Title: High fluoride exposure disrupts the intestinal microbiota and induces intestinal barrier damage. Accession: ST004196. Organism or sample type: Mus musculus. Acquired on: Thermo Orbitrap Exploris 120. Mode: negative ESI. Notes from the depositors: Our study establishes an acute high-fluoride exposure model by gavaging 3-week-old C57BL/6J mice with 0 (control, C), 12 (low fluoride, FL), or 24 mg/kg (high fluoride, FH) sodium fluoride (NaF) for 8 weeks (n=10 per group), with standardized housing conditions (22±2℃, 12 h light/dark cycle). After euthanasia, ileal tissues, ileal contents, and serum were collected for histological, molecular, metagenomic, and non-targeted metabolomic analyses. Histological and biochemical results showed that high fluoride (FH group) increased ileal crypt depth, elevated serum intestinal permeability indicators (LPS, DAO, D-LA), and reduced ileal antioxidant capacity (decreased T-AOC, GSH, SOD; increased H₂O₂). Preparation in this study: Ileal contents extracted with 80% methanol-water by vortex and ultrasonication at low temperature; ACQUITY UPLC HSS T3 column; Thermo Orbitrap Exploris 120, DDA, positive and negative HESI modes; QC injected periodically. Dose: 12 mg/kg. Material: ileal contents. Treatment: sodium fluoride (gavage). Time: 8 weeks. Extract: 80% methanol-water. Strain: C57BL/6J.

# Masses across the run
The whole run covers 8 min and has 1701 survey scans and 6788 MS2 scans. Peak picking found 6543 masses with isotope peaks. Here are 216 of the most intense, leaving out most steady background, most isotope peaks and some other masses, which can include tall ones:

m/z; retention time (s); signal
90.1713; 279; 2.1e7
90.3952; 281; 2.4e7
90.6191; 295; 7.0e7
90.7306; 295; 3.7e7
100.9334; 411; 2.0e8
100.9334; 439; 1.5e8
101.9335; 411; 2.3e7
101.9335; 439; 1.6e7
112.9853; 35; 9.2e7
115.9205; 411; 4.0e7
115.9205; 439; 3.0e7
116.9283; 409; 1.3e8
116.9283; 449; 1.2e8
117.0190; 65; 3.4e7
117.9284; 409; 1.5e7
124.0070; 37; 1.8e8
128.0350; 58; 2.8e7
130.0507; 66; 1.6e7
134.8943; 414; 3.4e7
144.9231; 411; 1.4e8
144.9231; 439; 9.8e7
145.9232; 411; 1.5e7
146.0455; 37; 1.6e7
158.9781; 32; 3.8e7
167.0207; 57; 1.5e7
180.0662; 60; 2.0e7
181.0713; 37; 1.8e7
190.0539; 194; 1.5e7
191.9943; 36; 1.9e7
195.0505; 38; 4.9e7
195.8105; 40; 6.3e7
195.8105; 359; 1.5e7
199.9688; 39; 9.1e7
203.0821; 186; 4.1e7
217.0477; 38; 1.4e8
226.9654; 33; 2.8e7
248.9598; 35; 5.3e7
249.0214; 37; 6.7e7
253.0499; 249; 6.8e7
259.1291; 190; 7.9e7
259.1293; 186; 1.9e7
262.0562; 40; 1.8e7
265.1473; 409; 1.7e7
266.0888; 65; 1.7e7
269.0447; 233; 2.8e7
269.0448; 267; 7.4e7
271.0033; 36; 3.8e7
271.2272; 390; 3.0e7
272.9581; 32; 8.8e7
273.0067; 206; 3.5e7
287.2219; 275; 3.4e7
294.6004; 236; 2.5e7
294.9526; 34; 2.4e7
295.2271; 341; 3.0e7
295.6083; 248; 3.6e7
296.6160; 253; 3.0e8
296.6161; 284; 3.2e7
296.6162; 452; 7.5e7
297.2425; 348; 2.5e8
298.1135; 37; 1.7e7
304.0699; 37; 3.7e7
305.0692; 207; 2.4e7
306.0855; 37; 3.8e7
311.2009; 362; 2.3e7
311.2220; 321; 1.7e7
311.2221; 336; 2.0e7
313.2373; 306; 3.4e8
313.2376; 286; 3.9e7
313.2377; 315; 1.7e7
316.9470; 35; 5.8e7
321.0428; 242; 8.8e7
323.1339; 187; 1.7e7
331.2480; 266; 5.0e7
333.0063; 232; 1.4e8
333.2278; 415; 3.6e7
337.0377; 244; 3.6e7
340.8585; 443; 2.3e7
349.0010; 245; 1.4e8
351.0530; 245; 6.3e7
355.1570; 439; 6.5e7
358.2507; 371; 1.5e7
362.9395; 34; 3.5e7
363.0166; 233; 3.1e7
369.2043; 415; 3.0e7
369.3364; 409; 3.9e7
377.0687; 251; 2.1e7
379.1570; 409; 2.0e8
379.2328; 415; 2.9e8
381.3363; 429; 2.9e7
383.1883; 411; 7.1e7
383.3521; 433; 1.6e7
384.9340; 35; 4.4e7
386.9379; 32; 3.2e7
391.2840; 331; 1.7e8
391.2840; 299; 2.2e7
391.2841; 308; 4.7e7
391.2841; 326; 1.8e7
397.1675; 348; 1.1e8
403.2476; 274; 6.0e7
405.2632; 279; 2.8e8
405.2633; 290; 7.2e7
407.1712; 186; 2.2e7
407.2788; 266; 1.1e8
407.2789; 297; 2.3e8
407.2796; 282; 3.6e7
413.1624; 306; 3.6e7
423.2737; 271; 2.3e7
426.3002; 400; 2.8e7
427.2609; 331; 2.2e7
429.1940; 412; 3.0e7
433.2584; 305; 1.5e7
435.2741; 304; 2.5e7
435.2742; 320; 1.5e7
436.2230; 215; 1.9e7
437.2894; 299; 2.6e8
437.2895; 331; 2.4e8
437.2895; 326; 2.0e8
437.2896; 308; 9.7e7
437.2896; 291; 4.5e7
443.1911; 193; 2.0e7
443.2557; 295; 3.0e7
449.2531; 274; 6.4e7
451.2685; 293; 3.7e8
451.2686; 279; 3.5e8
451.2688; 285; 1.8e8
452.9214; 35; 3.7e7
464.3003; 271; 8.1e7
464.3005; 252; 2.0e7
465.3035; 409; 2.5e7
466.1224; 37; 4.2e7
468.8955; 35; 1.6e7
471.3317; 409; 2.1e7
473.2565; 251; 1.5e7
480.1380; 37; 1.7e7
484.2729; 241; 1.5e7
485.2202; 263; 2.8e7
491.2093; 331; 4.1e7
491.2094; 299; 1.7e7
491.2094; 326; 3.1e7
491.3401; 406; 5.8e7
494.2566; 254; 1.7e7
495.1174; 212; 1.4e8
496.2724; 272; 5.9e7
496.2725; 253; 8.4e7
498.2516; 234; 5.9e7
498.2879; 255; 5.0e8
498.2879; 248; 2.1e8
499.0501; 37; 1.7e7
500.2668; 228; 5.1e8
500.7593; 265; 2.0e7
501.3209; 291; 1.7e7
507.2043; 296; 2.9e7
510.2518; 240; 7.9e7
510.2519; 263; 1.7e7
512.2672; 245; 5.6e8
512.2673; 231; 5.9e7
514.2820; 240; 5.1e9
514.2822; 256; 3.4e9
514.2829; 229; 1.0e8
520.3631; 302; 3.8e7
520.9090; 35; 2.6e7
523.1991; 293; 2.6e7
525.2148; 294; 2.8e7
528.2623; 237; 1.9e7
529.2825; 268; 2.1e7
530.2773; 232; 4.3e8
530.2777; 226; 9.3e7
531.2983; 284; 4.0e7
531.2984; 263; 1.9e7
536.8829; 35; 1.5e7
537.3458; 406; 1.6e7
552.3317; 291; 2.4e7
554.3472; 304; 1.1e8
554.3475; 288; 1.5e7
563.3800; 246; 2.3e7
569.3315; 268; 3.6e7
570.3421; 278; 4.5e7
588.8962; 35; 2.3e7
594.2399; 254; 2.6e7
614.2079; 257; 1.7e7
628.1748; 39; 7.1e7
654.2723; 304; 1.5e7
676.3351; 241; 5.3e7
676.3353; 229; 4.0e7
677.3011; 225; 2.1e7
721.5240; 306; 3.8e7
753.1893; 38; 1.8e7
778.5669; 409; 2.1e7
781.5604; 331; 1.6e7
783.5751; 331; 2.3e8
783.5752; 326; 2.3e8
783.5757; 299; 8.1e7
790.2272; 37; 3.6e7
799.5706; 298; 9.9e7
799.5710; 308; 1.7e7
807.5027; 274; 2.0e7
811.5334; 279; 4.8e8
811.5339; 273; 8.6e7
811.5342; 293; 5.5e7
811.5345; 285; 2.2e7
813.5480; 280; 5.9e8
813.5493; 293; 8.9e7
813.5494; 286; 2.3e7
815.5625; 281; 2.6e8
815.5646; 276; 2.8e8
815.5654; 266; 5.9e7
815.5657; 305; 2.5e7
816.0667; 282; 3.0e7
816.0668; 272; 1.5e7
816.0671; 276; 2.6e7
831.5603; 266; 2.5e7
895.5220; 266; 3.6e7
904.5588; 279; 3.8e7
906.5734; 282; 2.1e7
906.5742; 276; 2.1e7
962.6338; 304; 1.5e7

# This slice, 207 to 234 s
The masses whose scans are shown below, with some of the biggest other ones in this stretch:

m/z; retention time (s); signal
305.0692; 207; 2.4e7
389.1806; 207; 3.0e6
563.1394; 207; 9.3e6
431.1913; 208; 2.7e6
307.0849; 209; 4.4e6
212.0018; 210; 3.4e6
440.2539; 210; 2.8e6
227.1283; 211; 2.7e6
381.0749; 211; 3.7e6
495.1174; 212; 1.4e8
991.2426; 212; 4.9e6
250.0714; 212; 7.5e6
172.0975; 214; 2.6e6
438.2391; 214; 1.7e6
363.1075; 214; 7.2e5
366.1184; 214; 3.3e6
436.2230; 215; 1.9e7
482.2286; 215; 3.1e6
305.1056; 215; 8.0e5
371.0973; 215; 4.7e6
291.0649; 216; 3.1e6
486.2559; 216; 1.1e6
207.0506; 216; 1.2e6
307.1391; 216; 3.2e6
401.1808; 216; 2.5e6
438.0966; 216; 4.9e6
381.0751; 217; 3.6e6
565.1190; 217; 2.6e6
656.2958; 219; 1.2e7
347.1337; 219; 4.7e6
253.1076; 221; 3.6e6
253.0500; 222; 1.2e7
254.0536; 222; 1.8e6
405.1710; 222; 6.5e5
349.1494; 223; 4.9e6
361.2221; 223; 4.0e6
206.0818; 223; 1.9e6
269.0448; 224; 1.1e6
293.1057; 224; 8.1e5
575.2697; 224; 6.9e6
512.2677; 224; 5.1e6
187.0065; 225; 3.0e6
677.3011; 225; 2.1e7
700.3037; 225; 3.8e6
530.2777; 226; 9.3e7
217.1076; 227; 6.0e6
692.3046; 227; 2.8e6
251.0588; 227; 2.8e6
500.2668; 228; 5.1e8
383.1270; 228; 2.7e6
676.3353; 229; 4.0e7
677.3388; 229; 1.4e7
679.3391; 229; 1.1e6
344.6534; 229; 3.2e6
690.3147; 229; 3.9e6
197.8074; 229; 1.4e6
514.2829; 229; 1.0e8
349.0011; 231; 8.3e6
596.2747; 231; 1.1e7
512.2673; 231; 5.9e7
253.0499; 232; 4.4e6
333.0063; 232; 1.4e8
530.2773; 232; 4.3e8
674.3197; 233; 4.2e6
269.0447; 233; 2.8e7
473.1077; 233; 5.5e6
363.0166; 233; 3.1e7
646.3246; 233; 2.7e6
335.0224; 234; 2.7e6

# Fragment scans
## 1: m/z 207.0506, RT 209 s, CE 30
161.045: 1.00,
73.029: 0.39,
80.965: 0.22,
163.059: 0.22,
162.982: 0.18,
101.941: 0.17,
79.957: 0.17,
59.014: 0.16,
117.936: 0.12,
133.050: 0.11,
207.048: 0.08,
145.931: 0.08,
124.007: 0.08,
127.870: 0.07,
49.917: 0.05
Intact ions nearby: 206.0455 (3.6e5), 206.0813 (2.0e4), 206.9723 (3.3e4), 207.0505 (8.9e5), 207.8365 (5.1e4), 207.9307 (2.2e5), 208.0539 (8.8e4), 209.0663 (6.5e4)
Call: The ion is C7H11O7-.
Peak assignments:
  207.048: C7H11O7- precursor
  161.045: C6H9O5-
  133.050: C5H9O4-
  73.029: C3H5O2-
  59.014: C2H3O2-

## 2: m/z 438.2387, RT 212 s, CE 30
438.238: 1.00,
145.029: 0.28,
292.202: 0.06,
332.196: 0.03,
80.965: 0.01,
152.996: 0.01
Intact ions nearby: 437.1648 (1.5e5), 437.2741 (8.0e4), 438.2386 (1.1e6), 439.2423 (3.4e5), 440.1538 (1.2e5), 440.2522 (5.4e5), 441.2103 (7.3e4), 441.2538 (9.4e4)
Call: Tentative composition C25H32N3O4-.
Peak assignments:
  438.238: C25H32N3O4- precursor
  332.196: C18H26N3O3-
  292.202: C16H26N3O2-
  145.029: C9H5O2-

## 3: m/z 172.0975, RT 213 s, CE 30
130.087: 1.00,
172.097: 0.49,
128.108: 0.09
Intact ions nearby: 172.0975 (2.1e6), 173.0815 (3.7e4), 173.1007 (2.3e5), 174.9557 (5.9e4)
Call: The ion is C8H14NO3-. Class: Carboxylic acids and derivatives. May be an in-source fragment.
Peak assignments:
  172.097: C8H14NO3- precursor
  130.087: C6H12NO2-
  128.108: C7H14NO-

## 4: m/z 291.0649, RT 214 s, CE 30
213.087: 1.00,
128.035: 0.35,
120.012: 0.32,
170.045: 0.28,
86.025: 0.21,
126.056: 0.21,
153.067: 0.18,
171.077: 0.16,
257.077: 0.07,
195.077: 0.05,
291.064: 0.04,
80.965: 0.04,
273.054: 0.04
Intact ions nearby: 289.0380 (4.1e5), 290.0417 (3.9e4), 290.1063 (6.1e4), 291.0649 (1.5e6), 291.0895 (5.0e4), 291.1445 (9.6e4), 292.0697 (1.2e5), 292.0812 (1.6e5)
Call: The ion is C10H15N2O6S-. Class: Carboxylic acids and derivatives.
Peak assignments:
  291.064: C10H15N2O6S- precursor
  273.054: C10H13N2O5S-
  257.077: C10H13N2O6-
  213.087: C9H13N2O4-
  195.077: C9H11N2O3-
  171.077: C7H11N2O3-
  170.045: C7H8NO4-
  153.067: C7H9N2O2-
  128.035: C5H6NO3-
  126.056: C6H8NO2-
  120.012: C3H6NO2S-
  86.025: C3H4NO2-
  80.965: HO3S-

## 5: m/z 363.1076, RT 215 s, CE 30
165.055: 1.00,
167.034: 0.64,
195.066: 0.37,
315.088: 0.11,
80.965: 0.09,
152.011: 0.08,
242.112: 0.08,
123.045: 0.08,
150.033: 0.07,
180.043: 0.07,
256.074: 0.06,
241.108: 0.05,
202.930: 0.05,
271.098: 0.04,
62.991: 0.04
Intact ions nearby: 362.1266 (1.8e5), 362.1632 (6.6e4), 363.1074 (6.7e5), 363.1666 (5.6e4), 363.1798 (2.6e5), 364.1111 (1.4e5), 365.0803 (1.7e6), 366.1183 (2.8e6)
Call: The ion is C18H19O8-. Class: Benzene and substituted derivatives.
Peak assignments:
  315.088: C17H15O6-
  195.066: C10H11O4-
  167.034: C8H7O4-
  165.055: C9H9O3-
  123.045: C7H7O2-

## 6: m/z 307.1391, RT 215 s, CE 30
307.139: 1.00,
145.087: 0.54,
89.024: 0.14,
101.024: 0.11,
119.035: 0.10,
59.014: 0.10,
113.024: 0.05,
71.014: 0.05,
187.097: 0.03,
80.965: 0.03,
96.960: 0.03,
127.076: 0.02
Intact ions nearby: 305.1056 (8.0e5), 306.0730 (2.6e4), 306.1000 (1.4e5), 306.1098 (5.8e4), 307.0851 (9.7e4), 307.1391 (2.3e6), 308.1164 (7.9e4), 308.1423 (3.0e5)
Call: The ion is C13H23O8-. Class: Fatty Acyls.
Peak assignments:
  307.139: C13H23O8- precursor
  187.097: C9H15O4-
  145.087: C7H13O3-
  127.076: C7H11O2-
  119.035: C4H7O4-
  113.024: C5H5O3-
  101.024: C4H5O3-
  89.024: C3H5O3-
  71.014: C3H3O2-
  59.014: C2H3O2-

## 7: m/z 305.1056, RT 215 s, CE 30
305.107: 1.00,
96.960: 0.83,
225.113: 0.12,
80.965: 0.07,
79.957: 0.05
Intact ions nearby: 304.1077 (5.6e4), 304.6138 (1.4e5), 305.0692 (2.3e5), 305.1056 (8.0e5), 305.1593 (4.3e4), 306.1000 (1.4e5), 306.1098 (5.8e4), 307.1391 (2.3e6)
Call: Likely formula C13H22O6S ([M-H]-, ion C13H21O6S-).
Peak assignments:
  305.107: C13H21O6S- precursor
  225.113: C12H17O4-
  96.960: HO4S-
  80.965: HO3S-

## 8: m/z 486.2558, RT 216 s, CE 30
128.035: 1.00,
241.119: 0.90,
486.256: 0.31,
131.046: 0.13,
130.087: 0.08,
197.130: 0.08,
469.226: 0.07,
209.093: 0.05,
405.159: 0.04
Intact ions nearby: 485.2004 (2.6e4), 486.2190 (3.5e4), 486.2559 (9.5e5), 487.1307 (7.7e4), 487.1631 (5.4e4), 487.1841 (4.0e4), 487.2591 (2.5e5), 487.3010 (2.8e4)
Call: Likely formula C21H37N5O8 ([M-H]-, ion C21H36N5O8-).
Peak assignments:
  486.256: C21H36N5O8- precursor
  241.119: C11H17N2O4-
  209.093: C10H13N2O3-
  197.130: C10H17N2O2-
  131.046: C4H7N2O3-
  130.087: C6H12NO2-
  128.035: C5H6NO3-

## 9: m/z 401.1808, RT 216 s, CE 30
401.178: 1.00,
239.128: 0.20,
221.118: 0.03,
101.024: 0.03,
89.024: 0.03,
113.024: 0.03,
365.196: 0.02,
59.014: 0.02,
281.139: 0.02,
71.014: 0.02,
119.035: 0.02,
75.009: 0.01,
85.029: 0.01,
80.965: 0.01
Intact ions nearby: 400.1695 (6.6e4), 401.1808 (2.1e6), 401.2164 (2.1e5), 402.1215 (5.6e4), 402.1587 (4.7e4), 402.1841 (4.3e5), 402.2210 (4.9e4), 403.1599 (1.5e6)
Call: Likely formula C19H30O9 ([M-H]-, ion C19H29O9-).
Peak assignments:
  401.178: C19H29O9- precursor
  281.139: C15H21O5-
  239.128: C13H19O4-
  221.118: C13H17O3-
  119.035: C4H7O4-
  113.024: C5H5O3-
  101.024: C4H5O3-
  89.024: C3H5O3-
  85.029: C4H5O2-
  75.009: C2H3O3-
  71.014: C3H3O2-
  59.014: C2H3O2-

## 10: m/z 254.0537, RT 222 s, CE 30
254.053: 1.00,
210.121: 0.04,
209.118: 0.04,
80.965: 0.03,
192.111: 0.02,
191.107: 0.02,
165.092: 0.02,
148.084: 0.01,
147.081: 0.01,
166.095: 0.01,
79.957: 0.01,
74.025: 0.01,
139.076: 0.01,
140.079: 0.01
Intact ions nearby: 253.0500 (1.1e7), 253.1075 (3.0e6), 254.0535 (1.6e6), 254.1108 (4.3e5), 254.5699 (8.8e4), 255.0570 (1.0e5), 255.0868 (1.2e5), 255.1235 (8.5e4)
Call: No confident formula. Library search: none.

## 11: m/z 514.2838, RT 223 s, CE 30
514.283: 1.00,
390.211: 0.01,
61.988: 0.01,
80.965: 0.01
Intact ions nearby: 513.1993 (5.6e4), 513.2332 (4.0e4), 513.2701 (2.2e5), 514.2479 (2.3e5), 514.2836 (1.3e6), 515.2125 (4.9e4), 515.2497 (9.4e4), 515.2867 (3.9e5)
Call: Tentative composition C26H44NO7S-. This scan alone may not settle the call.
Peak assignments:
  514.283: C26H44NO7S- precursor
  80.965: HO3S-

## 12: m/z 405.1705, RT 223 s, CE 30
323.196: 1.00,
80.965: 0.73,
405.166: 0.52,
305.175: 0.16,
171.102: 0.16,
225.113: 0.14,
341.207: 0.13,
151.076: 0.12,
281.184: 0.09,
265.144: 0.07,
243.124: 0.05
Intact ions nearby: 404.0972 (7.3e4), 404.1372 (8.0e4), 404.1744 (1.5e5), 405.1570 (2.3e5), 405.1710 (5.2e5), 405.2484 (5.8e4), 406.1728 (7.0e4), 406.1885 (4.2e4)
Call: No confident formula. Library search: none.

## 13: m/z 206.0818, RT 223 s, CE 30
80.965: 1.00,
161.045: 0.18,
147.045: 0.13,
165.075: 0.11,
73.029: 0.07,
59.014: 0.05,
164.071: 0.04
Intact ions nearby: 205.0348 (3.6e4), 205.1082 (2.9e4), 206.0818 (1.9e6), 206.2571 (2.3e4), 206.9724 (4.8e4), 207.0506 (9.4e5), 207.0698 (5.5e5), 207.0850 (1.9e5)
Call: The ion is C11H12NO3-. Some main peaks are unassigned, so the spectrum may be mixed.

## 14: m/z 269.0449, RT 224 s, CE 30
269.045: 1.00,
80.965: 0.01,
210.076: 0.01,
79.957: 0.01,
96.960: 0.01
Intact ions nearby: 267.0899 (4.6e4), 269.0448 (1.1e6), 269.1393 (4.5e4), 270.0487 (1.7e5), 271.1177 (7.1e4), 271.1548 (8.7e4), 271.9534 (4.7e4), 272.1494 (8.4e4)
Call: The ion is C15H9O5-. May be an in-source fragment.

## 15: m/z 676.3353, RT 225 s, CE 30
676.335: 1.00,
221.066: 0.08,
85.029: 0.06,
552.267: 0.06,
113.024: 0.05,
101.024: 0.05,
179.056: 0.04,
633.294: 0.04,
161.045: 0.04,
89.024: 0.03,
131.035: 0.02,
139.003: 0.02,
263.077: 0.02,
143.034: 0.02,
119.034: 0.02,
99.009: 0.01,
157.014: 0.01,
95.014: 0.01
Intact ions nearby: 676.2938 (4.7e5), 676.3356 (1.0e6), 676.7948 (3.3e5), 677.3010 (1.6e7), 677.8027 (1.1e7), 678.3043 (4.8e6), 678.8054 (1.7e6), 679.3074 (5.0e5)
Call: No confident formula. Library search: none.

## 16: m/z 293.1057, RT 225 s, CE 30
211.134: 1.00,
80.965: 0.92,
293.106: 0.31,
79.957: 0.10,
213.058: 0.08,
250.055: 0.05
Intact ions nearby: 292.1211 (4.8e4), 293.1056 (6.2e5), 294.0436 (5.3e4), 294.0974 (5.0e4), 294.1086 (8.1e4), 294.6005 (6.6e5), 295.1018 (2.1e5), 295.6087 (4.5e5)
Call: Tentative composition C12H21O6S-.
Peak assignments:
  293.106: C12H21O6S- precursor
  213.058: C10H13O3S-
  211.134: C12H19O3-
  80.965: HO3S-

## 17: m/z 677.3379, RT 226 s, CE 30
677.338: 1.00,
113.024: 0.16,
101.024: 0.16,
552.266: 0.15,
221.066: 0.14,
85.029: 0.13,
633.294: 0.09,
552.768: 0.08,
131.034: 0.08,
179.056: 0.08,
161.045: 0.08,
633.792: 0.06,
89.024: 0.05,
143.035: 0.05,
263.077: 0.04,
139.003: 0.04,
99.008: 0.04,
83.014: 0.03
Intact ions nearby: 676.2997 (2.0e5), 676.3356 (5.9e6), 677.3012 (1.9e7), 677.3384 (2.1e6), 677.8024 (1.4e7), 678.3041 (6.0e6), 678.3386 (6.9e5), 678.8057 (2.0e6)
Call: No confident formula. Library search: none. The spectrum may be mixed.

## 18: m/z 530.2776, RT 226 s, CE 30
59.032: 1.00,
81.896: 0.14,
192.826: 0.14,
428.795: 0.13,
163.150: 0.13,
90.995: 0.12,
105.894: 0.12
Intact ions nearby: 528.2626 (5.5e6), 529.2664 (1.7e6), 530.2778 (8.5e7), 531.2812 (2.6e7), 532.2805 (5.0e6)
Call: Tentative composition C26H44NO8S-. This scan alone may not settle the call. Some main peaks are unassigned, so the spectrum may be mixed.

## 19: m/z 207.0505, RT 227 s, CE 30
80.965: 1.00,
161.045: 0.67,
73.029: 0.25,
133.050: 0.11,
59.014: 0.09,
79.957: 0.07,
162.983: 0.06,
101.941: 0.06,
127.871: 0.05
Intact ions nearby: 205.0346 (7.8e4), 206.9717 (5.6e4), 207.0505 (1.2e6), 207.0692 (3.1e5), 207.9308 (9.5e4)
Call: The ion is C7H11O7-.
Peak assignments:
  161.045: C6H9O5-
  133.050: C5H9O4-
  73.029: C3H5O2-
  59.014: C2H3O2-

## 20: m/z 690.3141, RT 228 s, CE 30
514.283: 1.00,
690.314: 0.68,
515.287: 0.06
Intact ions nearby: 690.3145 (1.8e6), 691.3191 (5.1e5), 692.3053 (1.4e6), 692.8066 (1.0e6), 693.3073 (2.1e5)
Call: Likely formula C32H53NO13S ([M-H]-, ion C32H52NO13S-). Class: Steroids and steroid derivatives.
Candidates for C32H53NO13S [M-H]-, with the chance of each:
  CC(CCC(=O)NCCS(=O)(=O)O)C1CCC2C3C(O)CC4CC(OC5OC(C(=O)O)C(O)C(O)C5O)CCC4(C)C3CC(O)C12C (in silico) 0.10
  none of these 0.90
Peak assignments:
  690.314: C32H52NO13S- precursor
  514.283: C26H44NO7S-

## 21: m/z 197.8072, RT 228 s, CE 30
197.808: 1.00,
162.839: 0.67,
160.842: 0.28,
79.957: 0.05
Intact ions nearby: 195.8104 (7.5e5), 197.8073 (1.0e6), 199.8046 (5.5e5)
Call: Likely inorganic or metal-containing ion. This scan alone may not settle the call.

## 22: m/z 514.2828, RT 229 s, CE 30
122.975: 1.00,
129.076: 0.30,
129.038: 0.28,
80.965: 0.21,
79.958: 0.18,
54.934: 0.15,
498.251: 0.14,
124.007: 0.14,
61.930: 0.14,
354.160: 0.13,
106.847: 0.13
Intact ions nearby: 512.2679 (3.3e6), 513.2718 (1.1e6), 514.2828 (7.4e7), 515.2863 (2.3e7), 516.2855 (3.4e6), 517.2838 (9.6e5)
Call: Likely formula C26H45NO7S ([M-H]-, ion C26H44NO7S-). Class: Steroids and steroid derivatives.
Candidates for C26H45NO7S [M-H]-, with the chance of each:
  CC(CCC(=O)NCCS(=O)(=O)O)C1CCC2C3CC(O)C4CC(O)CCC4(C)C3CC(O)C12C 0.20
  CC(CCC(=O)NCCS(=O)(=O)O)C1CCC2C3(O)CCC4CC(O)CCC4(C)C3CC(O)C12C 0.08
  taurohyocholic acid, CC(CCC(=O)NCCS(=O)(=O)O)C1CCC2C3C(O)C(O)C4CC(O)CCC4(C)C3CCC12C 0.03
  none of these 0.69
Peak assignments:
  498.251: C25H40NO7S-
  129.038: C6H9OS-
  124.007: C2H6NO3S-
  122.975: C2H3O4S-
  80.965: HO3S-

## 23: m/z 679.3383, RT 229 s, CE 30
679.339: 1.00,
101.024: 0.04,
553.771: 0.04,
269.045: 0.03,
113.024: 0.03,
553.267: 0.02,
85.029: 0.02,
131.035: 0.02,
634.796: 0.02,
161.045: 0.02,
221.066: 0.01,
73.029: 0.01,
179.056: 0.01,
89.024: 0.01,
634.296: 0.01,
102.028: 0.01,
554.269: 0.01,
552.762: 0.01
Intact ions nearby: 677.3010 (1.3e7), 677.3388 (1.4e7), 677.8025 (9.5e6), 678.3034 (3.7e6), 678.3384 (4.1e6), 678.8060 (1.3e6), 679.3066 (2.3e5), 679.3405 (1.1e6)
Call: No confident formula. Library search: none. The spectrum may be mixed.

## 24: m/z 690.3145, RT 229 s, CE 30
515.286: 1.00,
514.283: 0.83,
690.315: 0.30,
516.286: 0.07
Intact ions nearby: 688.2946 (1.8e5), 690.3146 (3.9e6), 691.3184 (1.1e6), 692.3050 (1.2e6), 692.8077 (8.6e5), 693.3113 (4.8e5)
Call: Likely formula C32H53NO13S ([M-H]-, ion C32H52NO13S-). This scan alone may not settle the call.
Peak assignments:
  690.315: C32H52NO13S- precursor
  515.286: C26H43O10-
  514.283: C26H44NO7S-

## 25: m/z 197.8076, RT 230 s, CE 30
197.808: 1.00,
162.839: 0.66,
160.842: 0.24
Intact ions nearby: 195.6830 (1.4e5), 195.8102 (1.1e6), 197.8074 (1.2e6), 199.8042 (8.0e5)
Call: Likely inorganic or metal-containing ion. This scan alone may not settle the call.

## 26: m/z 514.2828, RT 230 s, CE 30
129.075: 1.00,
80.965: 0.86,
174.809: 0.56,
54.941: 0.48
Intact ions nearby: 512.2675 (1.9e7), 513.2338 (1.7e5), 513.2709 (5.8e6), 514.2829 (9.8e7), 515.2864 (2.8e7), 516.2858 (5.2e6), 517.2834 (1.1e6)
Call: Tentative composition C26H44NO7S-.

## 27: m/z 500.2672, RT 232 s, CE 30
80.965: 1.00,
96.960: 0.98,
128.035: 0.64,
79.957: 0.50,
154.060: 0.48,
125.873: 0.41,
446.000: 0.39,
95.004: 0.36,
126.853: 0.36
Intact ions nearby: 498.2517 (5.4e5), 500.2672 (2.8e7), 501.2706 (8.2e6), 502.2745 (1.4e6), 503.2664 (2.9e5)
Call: Tentative composition C25H42NO7S-. This scan alone may not settle the call.
Peak assignments:
  128.035: C5H6NO3-
  96.960: HO4S-
  80.965: HO3S-

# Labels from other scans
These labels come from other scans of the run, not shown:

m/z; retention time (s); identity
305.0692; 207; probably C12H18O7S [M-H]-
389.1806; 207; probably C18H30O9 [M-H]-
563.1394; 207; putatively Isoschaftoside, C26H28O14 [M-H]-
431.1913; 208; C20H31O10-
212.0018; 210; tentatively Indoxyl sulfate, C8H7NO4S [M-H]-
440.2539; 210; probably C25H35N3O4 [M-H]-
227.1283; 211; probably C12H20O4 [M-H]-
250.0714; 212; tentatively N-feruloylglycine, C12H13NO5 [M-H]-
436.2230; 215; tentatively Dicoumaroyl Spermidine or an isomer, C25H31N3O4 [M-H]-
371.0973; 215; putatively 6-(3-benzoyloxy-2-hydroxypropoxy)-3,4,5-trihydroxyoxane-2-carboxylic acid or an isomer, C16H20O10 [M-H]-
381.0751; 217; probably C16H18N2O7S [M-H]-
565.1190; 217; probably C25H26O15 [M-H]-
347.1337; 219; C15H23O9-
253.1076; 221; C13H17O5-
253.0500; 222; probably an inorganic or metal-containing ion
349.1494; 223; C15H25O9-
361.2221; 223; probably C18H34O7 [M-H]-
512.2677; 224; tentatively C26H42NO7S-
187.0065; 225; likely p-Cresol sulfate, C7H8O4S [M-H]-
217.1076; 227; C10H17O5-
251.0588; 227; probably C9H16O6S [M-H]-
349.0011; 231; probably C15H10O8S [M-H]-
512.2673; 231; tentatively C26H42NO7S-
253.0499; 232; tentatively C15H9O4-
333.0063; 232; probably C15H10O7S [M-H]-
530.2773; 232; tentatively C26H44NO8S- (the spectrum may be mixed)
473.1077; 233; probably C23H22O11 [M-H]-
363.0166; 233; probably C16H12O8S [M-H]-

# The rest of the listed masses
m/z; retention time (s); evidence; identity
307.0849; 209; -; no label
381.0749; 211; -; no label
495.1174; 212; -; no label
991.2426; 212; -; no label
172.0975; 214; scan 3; C8H14NO3-
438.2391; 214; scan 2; tentatively C25H32N3O4-
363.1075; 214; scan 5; C18H19O8-
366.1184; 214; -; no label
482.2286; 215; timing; probably [M+HCOO]- of the molecule that gives 436.2230 (tentatively Dicoumaroyl Spermidine or an isomer)
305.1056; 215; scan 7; probably C13H22O6S [M-H]-
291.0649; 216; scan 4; C10H15N2O6S-
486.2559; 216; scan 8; probably C21H37N5O8 [M-H]-
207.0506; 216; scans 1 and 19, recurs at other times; C7H11O7- (perhaps background, or a peak's tail)
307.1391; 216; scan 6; C13H23O8-
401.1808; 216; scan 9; probably C19H30O9 [M-H]-
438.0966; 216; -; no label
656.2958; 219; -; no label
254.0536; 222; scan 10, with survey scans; probably an isotope peak of 253.0500
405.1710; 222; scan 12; no label
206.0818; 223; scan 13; probably C11H12NO3- (the spectrum may be mixed)
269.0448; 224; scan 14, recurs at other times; probably C15H9O5- (perhaps background, or a peak's tail)
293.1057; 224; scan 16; tentatively C12H21O6S-
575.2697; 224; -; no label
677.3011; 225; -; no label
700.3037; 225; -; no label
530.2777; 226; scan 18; tentatively C26H44NO8S- (the spectrum may be mixed)
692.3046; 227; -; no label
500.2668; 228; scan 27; tentatively C25H42NO7S-
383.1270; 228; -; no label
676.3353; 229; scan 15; no label
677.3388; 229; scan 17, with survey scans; probably an isotope peak of 676.3353
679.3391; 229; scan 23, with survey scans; probably an isotope peak of 676.3353
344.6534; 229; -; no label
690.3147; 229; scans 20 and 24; probably C32H53NO13S [M-H]-
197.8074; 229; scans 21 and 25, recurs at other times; probably an inorganic or metal-containing ion (perhaps background, or a peak's tail)
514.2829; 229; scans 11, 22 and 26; probably C26H45NO7S [M-H]-
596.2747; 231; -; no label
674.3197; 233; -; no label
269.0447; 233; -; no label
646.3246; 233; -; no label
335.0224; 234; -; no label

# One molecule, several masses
- At 215 s, 2 masses probably come from one molecule, tentatively Dicoumaroyl Spermidine or an isomer (C25H31N3O4): 436.2230 [M-H]- and 482.2286 [M+HCOO]-.